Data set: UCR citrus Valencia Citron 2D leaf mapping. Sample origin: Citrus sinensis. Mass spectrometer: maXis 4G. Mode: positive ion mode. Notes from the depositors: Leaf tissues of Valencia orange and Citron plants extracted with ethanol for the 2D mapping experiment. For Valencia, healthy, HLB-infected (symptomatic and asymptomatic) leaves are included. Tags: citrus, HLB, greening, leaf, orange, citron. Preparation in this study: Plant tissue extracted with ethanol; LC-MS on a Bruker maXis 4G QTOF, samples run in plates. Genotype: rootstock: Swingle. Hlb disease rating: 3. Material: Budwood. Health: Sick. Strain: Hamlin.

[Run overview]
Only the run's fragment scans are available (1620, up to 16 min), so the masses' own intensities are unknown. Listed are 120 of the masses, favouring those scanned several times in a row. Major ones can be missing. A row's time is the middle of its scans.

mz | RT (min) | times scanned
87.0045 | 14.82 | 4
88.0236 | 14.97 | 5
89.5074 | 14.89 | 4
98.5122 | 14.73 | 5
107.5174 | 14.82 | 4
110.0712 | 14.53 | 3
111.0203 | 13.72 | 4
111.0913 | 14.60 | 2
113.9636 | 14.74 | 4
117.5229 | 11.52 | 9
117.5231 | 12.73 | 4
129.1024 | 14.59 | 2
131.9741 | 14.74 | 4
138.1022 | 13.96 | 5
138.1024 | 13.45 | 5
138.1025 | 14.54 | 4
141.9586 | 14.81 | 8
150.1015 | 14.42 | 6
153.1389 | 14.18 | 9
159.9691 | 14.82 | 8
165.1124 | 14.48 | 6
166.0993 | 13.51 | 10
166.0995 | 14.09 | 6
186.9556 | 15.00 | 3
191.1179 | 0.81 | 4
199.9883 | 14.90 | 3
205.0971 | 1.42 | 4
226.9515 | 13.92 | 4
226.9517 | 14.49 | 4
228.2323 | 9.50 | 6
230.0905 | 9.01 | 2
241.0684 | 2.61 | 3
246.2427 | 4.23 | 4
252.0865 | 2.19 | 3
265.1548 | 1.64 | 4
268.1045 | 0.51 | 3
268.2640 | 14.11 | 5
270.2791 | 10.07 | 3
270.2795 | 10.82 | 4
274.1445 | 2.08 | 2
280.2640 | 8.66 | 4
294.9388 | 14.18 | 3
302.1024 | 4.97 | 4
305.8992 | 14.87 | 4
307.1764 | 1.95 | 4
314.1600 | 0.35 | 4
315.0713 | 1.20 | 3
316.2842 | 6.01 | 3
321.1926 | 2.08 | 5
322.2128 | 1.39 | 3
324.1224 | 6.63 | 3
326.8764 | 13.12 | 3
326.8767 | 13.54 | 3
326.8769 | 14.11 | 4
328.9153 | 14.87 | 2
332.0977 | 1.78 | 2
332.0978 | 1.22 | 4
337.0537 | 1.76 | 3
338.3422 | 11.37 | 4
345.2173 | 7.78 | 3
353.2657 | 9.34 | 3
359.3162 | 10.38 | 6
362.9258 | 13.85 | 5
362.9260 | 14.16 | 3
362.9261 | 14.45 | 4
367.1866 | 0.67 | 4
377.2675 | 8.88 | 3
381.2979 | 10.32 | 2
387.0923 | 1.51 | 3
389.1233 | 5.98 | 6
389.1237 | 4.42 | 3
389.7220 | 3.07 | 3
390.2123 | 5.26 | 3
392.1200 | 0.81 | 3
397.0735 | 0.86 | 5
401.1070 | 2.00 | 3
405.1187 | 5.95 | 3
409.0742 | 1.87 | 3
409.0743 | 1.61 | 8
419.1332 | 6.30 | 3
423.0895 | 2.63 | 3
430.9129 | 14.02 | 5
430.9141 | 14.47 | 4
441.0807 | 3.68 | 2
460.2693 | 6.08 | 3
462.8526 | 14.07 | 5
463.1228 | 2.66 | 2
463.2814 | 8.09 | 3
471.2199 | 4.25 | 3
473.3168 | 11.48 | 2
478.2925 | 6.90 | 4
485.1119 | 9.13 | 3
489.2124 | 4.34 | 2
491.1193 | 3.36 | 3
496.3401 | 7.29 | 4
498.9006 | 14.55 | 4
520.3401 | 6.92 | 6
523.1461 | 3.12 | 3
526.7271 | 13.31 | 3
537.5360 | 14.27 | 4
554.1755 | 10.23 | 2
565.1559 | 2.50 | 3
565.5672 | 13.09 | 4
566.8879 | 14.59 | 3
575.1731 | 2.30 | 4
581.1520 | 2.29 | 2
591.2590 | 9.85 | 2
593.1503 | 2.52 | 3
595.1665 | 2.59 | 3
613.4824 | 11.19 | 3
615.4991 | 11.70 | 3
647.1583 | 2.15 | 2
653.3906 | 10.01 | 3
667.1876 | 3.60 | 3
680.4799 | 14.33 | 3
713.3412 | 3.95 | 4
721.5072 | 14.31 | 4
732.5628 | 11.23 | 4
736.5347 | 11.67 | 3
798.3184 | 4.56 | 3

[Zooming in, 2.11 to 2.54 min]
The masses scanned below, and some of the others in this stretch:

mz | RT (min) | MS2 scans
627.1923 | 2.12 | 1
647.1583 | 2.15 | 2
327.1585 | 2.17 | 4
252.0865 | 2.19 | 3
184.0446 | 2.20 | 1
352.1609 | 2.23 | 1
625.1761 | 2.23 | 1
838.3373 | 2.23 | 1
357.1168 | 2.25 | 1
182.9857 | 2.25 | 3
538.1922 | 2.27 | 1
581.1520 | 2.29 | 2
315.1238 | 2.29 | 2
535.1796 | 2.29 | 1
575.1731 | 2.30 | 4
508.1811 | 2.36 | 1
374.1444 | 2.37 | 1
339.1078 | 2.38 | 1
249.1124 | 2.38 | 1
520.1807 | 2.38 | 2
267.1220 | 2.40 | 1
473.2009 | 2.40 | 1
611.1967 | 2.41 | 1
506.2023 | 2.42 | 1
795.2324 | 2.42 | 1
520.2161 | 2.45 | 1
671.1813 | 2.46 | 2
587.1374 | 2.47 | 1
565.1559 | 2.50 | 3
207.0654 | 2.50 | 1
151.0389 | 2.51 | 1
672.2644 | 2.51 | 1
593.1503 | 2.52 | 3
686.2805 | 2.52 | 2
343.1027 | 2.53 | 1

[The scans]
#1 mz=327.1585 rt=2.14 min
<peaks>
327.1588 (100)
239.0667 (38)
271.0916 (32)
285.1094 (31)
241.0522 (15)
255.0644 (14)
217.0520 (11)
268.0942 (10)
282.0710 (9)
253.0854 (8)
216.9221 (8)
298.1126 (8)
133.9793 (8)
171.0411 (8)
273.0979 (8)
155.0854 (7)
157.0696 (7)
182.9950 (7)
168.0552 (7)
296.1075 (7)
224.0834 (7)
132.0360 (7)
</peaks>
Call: Assigned ions: 255.0644 C15H11O4+, 253.0854 C16H13O3+, 155.0854 C12H11+. Tentative composition C20H23O4+.

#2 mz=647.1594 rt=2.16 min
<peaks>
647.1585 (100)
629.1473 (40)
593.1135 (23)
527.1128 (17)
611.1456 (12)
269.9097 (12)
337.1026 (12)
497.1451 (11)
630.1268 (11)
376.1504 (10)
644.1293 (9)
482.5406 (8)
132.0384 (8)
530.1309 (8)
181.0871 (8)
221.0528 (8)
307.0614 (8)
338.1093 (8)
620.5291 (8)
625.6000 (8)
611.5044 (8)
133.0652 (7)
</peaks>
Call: Mass differences fit H2O to 629.1473. Tentative composition C28H32NaO16+. A better scan would help confirm this. (p = 0.73)

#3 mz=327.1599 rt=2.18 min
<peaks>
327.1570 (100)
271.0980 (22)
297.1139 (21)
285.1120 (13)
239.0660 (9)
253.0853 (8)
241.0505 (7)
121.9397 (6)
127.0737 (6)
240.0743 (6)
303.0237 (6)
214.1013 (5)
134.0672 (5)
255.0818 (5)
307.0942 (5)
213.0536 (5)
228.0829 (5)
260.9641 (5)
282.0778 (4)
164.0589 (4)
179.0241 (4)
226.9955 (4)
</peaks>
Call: Mass differences fit C3H6 to 285.1120, C4H8 to 271.0980. Peaks explained: 297.1139 C18H17O4+, 271.0980 C16H15O4+. Tentative composition C20H23O4+.

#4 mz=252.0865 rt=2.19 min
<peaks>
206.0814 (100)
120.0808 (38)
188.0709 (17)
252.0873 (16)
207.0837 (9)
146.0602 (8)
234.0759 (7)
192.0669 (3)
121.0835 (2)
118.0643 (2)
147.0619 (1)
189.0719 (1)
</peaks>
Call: Mass differences fit CH2O2 to 206.0814, CH2O2 + H2O to 188.0709. Fragment formulas: 206.0814 C11H12NO3+, 188.0709 C11H10NO2+, 120.0808 C8H10N+. Likely n-carboxyacetyl-d-phenylalanine, O=C(O)CC(=O)NC(Cc1ccccc1)C(=O)O (C12H13NO5, [M+H]+). (p = 0.74).
Candidates for C12H13NO5 [M+H]+, with the chance of each: n-carboxyacetyl-d-phenylalanine, O=C(O)CC(=O)NC(Cc1ccccc1)C(=O)O 74% | other 26%

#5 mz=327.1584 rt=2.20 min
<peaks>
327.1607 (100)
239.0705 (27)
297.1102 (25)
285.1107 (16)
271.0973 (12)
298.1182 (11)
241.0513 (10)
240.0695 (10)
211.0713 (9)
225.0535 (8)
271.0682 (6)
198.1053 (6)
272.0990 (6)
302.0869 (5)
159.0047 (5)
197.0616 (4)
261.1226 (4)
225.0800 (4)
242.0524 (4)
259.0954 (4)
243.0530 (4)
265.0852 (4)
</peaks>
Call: Mass differences fit C3H6 to 285.1107, C4H8 to 271.0973, C5H8 to 259.0954. Peaks explained: 297.1102 C18H17O4+, 285.1107 C17H17O4+, 239.0705 C15H11O3+. Tentative composition C20H23O4+. (p = 0.87).
Candidates for C20H22O4 [M+H]+, with the chance of each: Dentatin, C=CC(C)(C)c1c2c(c(OC)c3ccc(=O)oc13)C=CC(C)(C)O2 31% | CC=CCc1c(C=Cc2ccc(O)c(OC)c2)cc(O)cc1OC 6% | COc1cc(C=Cc2cc(O)c(CC=C(C)C)c(O)c2)ccc1O 5% | other 58%

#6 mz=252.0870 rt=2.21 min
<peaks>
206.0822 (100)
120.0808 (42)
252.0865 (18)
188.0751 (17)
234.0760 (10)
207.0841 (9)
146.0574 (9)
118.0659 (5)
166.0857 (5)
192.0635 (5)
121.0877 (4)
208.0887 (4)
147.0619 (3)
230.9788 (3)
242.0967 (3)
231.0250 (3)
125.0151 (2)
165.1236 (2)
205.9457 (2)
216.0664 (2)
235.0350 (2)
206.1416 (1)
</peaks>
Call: Mass differences fit H2O to 234.0760, CH2O2 to 206.0822. Likely n-carboxyacetyl-d-phenylalanine, O=C(O)CC(=O)NC(Cc1ccccc1)C(=O)O (C12H13NO5, [M+H]+). (p = 0.73). Likely class: Carboxylic acids and derivatives.
Candidates for C12H13NO5 [M+H]+, with the chance of each: n-carboxyacetyl-d-phenylalanine, O=C(O)CC(=O)NC(Cc1ccccc1)C(=O)O 73% | other 27%

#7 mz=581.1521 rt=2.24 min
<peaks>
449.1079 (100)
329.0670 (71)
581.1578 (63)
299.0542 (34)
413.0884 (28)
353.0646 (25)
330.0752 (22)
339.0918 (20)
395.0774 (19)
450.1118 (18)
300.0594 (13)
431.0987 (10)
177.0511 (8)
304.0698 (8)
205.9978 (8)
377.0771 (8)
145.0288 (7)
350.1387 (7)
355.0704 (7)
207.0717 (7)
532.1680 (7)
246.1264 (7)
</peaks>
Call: Fragment formulas: 449.1079 C21H21O11+, 413.0884 C21H17O9+, 329.0670 C17H13O7+, 299.0542 C16H11O6+. [M+H]+ of C26H28O15. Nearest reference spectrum 2''-O-beta-D-Xylopyranosylorientin, O=c1cc(-c2ccc(O)c(O)c2)oc2c(C3OC(CO)C(O)C(O)C3OC3OCC(O)C(O)C3O)c(O)cc(O)c12; the fit is partial, so an isomer is as likely.

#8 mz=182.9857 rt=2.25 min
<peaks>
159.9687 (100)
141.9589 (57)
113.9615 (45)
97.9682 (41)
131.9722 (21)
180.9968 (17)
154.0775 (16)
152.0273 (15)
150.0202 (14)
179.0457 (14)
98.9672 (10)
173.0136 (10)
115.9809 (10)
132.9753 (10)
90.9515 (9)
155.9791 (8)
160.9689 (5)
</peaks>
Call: Reads as inorganic or metal-containing ion. (p = 0.80)

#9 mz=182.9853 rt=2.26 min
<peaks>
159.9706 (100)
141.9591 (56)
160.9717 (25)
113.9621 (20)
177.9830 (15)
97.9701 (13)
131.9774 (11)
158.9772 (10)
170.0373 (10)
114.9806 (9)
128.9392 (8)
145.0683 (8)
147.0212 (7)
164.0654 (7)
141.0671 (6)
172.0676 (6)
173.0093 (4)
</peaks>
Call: Reads as inorganic or metal-containing ion. (p = 0.80)

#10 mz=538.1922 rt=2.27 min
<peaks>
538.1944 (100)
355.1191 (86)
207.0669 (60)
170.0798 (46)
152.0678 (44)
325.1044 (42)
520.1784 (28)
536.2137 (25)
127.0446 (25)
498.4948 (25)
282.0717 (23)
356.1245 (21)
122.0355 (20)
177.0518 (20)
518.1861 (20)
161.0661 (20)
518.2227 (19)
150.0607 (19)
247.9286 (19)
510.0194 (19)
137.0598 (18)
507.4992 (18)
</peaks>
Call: Mass differences fit H2O to 520.1784. C25H32NO12+; most likely C25H31NO12 as [M+H]+. No structure assigned. A better scan would help confirm this. (p = 0.92).
Candidates for C25H31NO12 [M+H]+, with the chance of each: COc1cc(C=CC(=O)OCC2OC(OCc3cnc(C)c(O)c3CO)C(O)C(O)C2O)cc(OC)c1O (in silico) 16% | other 84%

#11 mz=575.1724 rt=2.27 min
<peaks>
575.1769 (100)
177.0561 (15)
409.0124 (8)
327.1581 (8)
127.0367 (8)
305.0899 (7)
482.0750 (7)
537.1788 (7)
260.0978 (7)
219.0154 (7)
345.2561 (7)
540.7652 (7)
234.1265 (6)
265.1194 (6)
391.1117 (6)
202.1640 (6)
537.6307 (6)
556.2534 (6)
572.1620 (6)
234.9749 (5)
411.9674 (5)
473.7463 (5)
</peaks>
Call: Tentative composition C26H32NaO13+. Another ion of the same compound would help confirm this.

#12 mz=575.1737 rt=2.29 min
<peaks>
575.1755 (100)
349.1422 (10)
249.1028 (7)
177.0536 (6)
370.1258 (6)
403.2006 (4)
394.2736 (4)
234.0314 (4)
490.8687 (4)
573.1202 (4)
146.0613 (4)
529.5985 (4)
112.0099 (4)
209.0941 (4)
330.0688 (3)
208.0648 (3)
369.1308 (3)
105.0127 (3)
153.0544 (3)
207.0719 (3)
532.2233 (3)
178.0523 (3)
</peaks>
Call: C26H32NaO13+; most likely C26H32O13 as [M+Na]+. No structure assigned. Another ion of the same compound would help confirm this. (p = 0.83)

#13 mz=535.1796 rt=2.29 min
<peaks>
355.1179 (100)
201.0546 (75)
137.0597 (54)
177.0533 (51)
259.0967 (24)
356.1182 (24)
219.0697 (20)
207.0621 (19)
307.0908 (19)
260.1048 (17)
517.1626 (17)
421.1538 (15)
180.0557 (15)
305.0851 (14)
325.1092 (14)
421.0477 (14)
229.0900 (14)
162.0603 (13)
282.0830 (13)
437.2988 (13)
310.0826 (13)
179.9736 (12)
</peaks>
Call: Mass differences fit C6H12O6 to 355.1179. Fragments: 355.1179 C20H19O6+, 201.0546 C12H9O3+. Tentative composition C26H31O12+. (p = 0.60).
Candidates for C26H30O12 [M+H]+, with the chance of each: Aegineoside, COc1cc(C2Oc3c(OC)cc(C=CC(=O)O)cc3C2CO)ccc1OC1OC(CO)C(O)C(O)C1O 15% | COc1cc(C2Oc3c(O)cc(C=CC(CO)COC4OC(CO)C(O)C(O)C4O)cc3C2=O)ccc1O 3% | other 82%

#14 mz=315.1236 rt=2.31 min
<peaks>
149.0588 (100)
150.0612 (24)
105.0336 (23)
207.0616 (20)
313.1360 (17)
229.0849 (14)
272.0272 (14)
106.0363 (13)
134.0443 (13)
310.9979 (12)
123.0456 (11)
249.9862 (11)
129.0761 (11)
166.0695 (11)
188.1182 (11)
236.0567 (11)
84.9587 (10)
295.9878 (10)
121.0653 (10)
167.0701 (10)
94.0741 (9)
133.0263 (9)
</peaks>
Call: Fragment formulas: 229.0849 C14H13O3+, 167.0701 C9H11O3+, 149.0588 C9H9O2+, 121.0653 C8H9O+, 105.0336 C7H5O+. Tentative composition C18H19O5+. Much of the strong signal is not assigned to this ion.

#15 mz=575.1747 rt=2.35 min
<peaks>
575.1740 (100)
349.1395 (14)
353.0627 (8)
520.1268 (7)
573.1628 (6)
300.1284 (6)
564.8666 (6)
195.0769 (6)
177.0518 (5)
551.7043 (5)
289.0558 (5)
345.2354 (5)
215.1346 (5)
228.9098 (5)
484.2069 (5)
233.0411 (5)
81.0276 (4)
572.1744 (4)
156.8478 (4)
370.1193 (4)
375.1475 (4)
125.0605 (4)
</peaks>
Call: Tentative composition C26H32NaO13+. Another ion of the same compound would help confirm this.

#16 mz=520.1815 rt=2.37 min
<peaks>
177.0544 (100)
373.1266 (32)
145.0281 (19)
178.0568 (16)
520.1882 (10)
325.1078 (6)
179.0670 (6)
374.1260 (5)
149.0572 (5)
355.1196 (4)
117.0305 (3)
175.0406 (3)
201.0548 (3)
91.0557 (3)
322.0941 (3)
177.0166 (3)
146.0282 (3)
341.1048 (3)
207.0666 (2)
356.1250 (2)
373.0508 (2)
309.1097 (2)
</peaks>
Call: Peaks explained: 373.1266 C20H21O7+, 325.1078 C19H17O5+, 177.0544 C10H9O3+, 145.0281 C9H5O2+. Ion formula C25H30NO11+; adduct and structure open. (p = 0.97)

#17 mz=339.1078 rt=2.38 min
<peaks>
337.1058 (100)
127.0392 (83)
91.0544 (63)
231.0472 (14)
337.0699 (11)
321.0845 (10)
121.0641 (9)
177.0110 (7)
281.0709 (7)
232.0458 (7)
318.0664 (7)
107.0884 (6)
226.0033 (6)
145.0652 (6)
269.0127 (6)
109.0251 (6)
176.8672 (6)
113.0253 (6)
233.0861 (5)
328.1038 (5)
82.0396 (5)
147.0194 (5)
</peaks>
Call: Ion formula C16H19O8+; adduct and structure open. A better scan would help confirm this. (p = 0.94)

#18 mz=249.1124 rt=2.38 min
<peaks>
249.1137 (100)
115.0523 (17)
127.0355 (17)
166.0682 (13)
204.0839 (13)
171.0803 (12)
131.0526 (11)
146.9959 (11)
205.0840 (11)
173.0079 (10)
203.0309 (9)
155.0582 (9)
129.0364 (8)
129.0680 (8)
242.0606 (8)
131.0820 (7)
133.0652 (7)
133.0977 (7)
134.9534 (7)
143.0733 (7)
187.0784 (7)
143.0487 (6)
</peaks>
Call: Ion formula C14H17O4+; adduct and structure open. A better scan would help confirm this.

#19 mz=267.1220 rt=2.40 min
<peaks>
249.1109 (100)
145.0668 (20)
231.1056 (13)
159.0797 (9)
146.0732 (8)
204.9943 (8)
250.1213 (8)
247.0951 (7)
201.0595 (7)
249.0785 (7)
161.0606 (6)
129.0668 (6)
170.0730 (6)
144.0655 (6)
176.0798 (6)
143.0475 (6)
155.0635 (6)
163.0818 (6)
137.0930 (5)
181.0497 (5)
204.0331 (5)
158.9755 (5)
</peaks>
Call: Mass differences fit H2O to 249.1109. Peaks explained: 249.1109 C14H17O4+, 181.0497 C9H9O4+, 161.0606 C10H9O2+, 159.0797 C11H11O+. C14H19O5+; most likely C14H18O5 as [M+H]+. No structure assigned. (p = 0.71)

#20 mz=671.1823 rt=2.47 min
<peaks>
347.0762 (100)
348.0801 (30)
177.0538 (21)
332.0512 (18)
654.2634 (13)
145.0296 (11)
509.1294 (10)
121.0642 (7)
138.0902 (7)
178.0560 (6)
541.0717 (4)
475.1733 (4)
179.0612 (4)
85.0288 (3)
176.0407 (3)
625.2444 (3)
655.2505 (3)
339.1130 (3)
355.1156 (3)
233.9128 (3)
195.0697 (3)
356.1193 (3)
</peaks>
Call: Mass differences fit C12H20O10 to 347.0762. Fragments: 347.0762 C17H15O8+, 177.0538 C10H9O3+, 145.0296 C9H5O2+. Tentatively COc1cc(-c2oc3cc(OC4OC(CO)C(O)C(O)C4O)c(OC)c(O)c3c(=O)c2OC2OC(CO)C(O)C(O)C2O)ccc1O or a related isomer (C29H34O18, [M+H]+). (p = 0.52)

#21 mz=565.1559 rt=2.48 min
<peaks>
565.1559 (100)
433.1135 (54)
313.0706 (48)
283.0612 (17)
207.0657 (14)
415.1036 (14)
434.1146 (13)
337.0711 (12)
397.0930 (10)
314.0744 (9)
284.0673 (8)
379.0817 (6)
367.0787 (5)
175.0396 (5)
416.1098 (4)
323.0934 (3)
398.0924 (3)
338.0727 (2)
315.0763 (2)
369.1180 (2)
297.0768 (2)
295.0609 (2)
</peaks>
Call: Mass differences fit C5H8O4 to 433.1135. Fragments: 433.1135 C21H21O10+, 415.1036 C21H19O9+, 337.0711 C19H13O6+, 313.0706 C17H13O6+, 283.0612 C16H11O5+, 207.0657 C11H11O4+. C26H29O14+; most likely C26H28O14 as [M+H]+. No structure assigned. (p = 0.99).
Candidates for C26H28O14 [M+H]+, with the chance of each: O=c1cc(-c2ccc(O)cc2)oc2c(C3OC(CO)C(O)C(O)C3OC3OCC(O)C(O)C3O)c(O)cc(O)c12 6% | O=c1cc(-c2ccc(O)cc2)oc2c(C3OC(CO)C(O)C(O)C3OC3OC(CO)C(O)C3O)c(O)cc(O)c12 4% | other 90%

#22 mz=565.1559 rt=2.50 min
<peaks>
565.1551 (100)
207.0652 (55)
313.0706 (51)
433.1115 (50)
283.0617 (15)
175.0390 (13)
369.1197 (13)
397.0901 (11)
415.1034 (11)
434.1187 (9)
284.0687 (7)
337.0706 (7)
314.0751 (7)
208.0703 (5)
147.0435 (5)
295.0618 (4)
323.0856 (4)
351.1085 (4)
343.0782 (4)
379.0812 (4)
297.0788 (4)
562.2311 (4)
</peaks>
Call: Mass differences fit C5H8O4 to 433.1115. C26H29O14+; most likely C26H28O14 as [M+H]+. No structure assigned. (p = 0.99).
Candidates for C26H28O14 [M+H]+, with the chance of each: O=c1cc(-c2ccc(O)cc2)oc2c(C3OC(CO)C(O)C(O)C3OC3OCC(O)C(O)C3O)c(O)cc(O)c12 6% | O=c1cc(-c2ccc(O)cc2)oc2c(C3OC(CO)C(O)C(O)C3OC3OC(CO)C(O)C3O)c(O)cc(O)c12 4% | other 90%

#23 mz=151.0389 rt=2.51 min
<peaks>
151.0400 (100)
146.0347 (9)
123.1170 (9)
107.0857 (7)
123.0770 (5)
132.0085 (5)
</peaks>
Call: C8H7O3+; most likely C8H6O3 as [M+H]+. No structure assigned.

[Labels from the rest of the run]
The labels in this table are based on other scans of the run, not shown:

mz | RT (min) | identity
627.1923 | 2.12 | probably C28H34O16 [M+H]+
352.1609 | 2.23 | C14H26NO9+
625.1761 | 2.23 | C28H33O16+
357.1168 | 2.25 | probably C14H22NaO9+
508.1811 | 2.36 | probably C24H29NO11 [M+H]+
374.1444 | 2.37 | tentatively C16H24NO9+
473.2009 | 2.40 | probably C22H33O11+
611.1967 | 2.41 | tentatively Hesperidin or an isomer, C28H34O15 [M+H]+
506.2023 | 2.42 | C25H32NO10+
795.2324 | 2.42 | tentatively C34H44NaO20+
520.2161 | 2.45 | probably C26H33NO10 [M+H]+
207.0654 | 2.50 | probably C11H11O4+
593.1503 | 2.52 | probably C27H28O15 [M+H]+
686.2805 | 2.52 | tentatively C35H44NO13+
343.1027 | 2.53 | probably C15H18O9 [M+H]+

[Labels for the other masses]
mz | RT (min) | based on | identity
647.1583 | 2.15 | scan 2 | tentatively C28H32NaO16+
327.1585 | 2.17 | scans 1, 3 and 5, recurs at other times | tentatively C20H23O4+ (perhaps background, or a peak's tail)
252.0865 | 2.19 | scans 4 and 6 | likely n-carboxyacetyl-d-phenylalanine, C12H13NO5 [M+H]+
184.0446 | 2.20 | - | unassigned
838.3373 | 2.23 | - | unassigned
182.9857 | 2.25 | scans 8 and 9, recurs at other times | probably an inorganic or metal-containing ion (perhaps background, or a peak's tail)
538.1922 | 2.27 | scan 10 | probably C25H31NO12 [M+H]+
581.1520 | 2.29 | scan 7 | tentatively 2''-O-beta-D-Xylopyranosylorientin or an isomer, C26H28O15 [M+H]+
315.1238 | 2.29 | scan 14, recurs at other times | tentatively C18H19O5+ (the spectrum may be mixed) (perhaps background, or a peak's tail)
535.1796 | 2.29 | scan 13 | tentatively C26H31O12+
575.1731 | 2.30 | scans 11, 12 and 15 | probably C26H32O13 [M+Na]+
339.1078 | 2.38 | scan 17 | probably C16H19O8+
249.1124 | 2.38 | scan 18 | probably C14H17O4+
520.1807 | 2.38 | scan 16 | C25H30NO11+
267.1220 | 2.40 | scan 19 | probably C14H18O5 [M+H]+
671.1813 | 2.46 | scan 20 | tentatively COc1cc(-c2oc3cc(OC4OC(CO)C(O)C(O)C4O)c(OC)c(O)c3c(=O)c2OC2OC(CO)C(O)C(O)C2O)ccc1O or an isomer, C29H34O18 [M+H]+
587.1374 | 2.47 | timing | probably [M+Na]+ of the molecule that gives 565.1559 (C26H28O14)
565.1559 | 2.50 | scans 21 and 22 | probably C26H28O14 [M+H]+
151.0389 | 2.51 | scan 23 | probably C8H6O3 [M+H]+
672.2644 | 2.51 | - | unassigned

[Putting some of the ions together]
- At 2.50 min, 2 masses probably come from one molecule, C26H28O14: 565.1559 [M+H]+ and 587.1374 [M+Na]+.